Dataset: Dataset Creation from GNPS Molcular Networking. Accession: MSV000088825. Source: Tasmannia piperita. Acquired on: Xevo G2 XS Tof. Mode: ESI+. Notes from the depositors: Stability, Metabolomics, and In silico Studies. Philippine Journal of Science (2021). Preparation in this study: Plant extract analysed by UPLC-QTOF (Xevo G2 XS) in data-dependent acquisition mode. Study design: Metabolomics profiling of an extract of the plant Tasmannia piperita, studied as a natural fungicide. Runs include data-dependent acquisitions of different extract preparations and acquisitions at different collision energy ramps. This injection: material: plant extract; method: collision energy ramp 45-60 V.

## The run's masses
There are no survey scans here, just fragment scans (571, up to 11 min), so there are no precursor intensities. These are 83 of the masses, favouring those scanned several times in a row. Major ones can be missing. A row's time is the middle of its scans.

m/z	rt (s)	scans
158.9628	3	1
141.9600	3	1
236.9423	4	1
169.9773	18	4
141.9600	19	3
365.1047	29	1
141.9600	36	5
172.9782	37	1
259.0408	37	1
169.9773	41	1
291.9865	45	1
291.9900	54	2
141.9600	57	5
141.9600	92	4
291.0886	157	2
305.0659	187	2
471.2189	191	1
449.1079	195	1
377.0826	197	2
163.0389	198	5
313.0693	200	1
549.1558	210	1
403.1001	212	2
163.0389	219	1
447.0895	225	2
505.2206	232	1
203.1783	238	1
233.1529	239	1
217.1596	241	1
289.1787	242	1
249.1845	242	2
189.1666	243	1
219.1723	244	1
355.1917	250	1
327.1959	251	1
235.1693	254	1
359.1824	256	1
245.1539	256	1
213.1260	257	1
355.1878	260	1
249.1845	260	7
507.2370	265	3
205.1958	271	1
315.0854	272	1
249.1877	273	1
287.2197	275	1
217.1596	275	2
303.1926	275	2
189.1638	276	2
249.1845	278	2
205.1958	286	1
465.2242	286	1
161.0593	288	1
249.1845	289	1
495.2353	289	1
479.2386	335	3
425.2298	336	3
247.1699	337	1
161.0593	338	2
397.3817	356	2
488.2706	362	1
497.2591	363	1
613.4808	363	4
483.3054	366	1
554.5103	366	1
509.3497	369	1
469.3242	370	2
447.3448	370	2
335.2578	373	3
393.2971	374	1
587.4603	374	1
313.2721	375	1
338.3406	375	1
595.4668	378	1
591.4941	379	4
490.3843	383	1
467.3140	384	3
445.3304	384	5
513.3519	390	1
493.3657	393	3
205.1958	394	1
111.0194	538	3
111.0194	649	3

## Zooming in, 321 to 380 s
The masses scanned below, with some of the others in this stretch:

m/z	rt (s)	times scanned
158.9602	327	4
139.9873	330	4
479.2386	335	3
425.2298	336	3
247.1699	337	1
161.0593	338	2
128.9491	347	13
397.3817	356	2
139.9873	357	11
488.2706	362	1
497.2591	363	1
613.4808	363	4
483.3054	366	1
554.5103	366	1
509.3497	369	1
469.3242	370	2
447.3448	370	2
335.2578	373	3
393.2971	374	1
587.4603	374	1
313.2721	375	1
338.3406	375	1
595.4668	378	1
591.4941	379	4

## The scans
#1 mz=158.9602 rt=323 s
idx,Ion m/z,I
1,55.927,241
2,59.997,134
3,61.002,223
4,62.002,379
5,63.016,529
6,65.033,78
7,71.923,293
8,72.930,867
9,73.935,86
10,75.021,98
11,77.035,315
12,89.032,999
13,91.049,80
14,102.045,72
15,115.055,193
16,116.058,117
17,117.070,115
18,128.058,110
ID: No confident match or formula.

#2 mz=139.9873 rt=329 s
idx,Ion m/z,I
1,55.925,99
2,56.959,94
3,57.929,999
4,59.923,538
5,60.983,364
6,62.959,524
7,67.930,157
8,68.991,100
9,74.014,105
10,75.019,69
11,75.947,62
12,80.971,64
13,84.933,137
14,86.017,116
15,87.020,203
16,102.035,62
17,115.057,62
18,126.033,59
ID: No confident match or formula.

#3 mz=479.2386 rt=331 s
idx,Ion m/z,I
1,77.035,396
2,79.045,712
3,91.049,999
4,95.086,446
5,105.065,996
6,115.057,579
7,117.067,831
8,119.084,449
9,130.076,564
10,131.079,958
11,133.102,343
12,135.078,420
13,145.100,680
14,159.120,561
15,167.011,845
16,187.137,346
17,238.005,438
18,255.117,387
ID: Ion formula probably C27H36NaO6+. A better scan would help confirm this. Much of the strong signal is not assigned to this ion.

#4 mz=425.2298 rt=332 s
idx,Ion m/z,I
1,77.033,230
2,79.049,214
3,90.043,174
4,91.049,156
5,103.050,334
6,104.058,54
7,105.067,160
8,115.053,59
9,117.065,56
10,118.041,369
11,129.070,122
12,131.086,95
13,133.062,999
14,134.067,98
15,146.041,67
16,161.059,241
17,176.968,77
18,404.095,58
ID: Unknown.

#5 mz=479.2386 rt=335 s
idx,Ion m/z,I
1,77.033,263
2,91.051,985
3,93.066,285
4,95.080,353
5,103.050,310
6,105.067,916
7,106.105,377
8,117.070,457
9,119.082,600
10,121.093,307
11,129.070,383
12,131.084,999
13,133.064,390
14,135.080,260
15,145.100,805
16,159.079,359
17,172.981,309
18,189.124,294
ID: Ion formula probably C27H36NaO6+. A better scan would help confirm this. Confidence 0.79.
Fragment ions: 117.070 C9H9+ | 129.070 C10H9+ | 133.064 C9H9O+ | 135.080 C9H11O+ | 145.100 C11H13+ | 159.079 C9H12NaO+ | 189.124 C11H18NaO+

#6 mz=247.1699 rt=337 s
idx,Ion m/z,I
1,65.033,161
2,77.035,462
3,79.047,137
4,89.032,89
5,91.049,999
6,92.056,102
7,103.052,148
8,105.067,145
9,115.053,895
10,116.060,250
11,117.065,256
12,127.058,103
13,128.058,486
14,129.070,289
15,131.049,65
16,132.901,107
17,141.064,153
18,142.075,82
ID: No annotation.

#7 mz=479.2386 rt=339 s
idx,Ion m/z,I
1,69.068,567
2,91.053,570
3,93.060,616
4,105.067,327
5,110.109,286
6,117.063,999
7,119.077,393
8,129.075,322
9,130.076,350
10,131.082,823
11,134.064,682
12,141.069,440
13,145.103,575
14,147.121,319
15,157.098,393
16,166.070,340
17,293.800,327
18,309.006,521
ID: Ion formula probably C27H36NaO6+. Much of the strong signal is not assigned to this ion.

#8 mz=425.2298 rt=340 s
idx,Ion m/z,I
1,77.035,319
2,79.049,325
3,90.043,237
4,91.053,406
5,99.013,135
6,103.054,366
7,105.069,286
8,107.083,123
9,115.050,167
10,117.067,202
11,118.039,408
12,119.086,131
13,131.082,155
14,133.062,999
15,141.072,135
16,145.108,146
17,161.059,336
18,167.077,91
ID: Unassigned.

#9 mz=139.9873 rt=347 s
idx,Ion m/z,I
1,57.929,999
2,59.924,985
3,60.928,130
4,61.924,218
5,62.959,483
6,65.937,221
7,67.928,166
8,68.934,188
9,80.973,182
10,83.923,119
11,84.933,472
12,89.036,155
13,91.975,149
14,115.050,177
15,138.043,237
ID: Likely inorganic or metal-containing ion. A better scan would help confirm this. Confidence 0.76.

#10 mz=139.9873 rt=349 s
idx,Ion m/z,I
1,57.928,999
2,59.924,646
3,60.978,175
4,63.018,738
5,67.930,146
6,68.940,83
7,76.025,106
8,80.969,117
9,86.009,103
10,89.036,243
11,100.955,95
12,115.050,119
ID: Likely inorganic or metal-containing ion. A better scan would help confirm this. Confidence 0.73.

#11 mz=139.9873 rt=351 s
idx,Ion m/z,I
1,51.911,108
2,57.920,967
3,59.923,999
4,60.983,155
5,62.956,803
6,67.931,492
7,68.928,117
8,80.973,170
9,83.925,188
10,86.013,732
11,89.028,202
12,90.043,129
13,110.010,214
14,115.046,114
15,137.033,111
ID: Likely inorganic or metal-containing ion. A better scan would help confirm this. Confidence 0.76.

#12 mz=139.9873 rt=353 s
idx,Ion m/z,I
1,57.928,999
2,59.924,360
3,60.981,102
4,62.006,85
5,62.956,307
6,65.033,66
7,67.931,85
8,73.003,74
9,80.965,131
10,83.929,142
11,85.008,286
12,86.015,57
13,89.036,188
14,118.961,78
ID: Likely inorganic or metal-containing ion. A better scan would help confirm this. Confidence 0.76.

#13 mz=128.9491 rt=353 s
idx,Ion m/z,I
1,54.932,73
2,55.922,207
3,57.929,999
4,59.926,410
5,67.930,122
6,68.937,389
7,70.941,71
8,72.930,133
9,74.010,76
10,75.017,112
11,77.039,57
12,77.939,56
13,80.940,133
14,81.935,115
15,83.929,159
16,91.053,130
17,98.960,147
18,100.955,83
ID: Precursor loses CH3NO to 83.929.

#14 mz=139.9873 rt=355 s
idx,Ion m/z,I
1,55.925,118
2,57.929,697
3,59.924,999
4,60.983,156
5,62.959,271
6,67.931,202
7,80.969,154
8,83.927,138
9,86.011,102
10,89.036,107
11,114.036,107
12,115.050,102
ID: Likely inorganic or metal-containing ion. A better scan would help confirm this. Confidence 0.76.

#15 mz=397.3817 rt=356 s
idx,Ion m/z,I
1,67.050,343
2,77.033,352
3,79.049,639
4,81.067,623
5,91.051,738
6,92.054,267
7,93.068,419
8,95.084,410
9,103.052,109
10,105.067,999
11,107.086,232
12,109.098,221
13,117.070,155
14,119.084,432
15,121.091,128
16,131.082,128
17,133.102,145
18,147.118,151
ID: Unassigned.

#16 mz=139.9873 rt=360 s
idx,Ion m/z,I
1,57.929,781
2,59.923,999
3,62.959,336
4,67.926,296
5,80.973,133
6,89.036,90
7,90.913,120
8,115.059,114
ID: Likely inorganic or metal-containing ion. A better scan would help confirm this. Confidence 0.77.

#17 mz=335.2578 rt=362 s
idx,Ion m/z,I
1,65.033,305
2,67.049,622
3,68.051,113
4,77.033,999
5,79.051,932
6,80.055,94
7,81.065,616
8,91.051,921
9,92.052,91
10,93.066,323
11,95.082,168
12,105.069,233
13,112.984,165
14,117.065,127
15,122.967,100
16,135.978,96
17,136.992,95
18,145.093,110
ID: C21H35O3+; most likely C21H34O3 as [M+H]+. No structure assigned. Much of the strong signal is not assigned to this ion.

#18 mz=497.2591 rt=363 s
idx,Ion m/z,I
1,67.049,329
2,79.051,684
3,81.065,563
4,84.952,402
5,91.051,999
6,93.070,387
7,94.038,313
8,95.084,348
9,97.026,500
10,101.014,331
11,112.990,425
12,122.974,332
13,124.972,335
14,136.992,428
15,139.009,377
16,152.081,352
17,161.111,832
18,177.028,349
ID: No annotation.

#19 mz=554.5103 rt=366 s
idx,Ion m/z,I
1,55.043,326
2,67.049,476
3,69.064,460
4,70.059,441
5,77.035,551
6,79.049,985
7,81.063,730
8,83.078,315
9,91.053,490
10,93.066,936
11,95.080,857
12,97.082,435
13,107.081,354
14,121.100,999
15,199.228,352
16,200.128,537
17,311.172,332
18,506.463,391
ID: Ion formula probably C34H68NO4+. Much of the strong signal is not assigned to this ion.

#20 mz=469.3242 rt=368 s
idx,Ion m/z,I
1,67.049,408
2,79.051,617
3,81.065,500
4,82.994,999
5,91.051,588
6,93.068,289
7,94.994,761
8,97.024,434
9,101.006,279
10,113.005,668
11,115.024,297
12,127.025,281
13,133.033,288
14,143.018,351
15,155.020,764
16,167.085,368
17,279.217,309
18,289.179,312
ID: Ion formula probably C28H46NaO4+. This ion alone may not settle the call. Much of the strong signal is not assigned to this ion.

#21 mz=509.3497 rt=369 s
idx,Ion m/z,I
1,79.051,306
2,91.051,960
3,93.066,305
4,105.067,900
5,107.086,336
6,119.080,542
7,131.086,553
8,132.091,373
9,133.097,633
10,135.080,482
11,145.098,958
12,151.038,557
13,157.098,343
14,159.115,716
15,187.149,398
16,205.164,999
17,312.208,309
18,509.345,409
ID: Not annotated.

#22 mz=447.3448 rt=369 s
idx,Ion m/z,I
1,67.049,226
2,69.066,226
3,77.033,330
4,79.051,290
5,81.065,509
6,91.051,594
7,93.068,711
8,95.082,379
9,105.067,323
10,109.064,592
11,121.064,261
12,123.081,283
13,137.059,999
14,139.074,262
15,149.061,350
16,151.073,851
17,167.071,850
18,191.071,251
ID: Ion formula probably C28H47O4+. Confidence 0.78.
Fragment ions: 109.064 C7H9O+ | 121.064 C8H9O+ | 123.081 C8H11O+ | 137.059 C8H9O2+ | 149.061 C9H9O2+ | 167.071 C9H11O3+ | 191.071 C11H11O3+

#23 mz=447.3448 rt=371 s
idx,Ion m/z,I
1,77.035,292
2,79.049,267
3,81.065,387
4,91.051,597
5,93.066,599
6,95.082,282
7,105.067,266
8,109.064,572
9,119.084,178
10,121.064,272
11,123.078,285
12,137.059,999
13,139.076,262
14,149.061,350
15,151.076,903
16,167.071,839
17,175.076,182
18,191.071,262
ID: Ion formula probably C28H47O4+. Confidence 0.78.
Fragment ions: 109.064 C7H9O+ | 119.084 C9H11+ | 121.064 C8H9O+ | 137.059 C8H9O2+ | 139.076 C8H11O2+ | 149.061 C9H9O2+ | 151.076 C9H11O2+ | 167.071 C9H11O3+ | 175.076 C11H11O2+ | 191.071 C11H11O3+

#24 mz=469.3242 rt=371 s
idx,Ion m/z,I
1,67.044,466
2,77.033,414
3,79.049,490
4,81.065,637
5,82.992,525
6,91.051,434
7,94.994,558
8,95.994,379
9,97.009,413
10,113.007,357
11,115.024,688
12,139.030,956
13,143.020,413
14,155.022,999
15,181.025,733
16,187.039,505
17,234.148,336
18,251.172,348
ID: Ion formula probably C28H46NaO4+. This ion alone may not settle the call. Much of the strong signal is not assigned to this ion.

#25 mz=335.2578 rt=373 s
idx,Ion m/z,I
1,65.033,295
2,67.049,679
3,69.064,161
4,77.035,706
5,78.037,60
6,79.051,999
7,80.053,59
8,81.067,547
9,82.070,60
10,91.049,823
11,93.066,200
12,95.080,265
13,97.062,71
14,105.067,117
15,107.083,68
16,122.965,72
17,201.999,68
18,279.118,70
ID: C21H35O3+; most likely C21H34O3 as [M+H]+. No structure assigned. Much of the strong signal is not assigned to this ion.

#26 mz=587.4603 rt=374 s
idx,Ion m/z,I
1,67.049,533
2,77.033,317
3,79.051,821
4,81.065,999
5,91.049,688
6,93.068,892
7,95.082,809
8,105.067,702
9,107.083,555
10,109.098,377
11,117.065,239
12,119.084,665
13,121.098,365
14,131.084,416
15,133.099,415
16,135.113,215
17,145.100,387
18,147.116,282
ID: Unassigned.

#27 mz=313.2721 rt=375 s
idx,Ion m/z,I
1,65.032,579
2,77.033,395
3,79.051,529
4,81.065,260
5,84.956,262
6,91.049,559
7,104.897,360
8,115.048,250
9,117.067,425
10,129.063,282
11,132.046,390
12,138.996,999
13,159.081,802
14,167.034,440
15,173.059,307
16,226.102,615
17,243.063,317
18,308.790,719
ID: Ion formula probably C19H37O3+. This spectrum alone may not be enough to confirm it. Much of the strong signal is not assigned to this ion.

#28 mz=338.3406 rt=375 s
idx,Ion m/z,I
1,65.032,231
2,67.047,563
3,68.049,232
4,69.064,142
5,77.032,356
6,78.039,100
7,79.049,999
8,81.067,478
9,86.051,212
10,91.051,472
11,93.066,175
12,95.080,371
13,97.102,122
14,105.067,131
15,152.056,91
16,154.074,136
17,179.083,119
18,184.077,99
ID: No annotation.

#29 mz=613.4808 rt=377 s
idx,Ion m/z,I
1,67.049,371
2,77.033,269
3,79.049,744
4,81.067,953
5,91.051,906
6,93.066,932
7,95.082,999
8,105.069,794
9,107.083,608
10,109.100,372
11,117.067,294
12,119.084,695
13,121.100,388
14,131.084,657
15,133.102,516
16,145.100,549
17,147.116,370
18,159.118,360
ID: Unassigned.

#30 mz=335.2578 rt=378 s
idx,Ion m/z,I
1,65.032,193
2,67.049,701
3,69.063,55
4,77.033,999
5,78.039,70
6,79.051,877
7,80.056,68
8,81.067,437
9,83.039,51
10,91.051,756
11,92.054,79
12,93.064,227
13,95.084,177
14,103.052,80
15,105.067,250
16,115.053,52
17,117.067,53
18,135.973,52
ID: C21H35O3+; most likely C21H34O3 as [M+H]+. No structure assigned. Much of the strong signal is not assigned to this ion.

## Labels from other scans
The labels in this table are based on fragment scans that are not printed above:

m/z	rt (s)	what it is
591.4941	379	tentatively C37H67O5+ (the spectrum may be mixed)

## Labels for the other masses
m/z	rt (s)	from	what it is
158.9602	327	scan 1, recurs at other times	unassigned (perhaps background, or a peak's tail)
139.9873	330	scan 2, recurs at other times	unassigned (perhaps background, or a peak's tail)
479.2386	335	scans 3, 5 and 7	tentatively C27H36NaO6+ (the spectrum may be mixed)
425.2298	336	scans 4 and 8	unassigned
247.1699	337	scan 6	unassigned
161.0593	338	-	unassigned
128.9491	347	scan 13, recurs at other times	unassigned (perhaps background, or a peak's tail)
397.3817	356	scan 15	unassigned
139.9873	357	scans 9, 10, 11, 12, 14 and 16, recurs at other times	probably an inorganic or metal-containing ion (perhaps background, or a peak's tail)
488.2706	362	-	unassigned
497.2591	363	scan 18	unassigned
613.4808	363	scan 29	unassigned
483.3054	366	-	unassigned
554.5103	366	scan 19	tentatively C34H68NO4+ (the spectrum may be mixed)
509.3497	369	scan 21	unassigned
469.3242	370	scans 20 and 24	tentatively C28H46NaO4+ (the spectrum may be mixed)
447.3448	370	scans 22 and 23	tentatively C28H47O4+
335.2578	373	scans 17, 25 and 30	probably C21H34O3 [M+H]+ (the spectrum may be mixed)
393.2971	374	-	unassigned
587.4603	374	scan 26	unassigned
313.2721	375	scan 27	tentatively C19H37O3+ (the spectrum may be mixed)
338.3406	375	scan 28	unassigned
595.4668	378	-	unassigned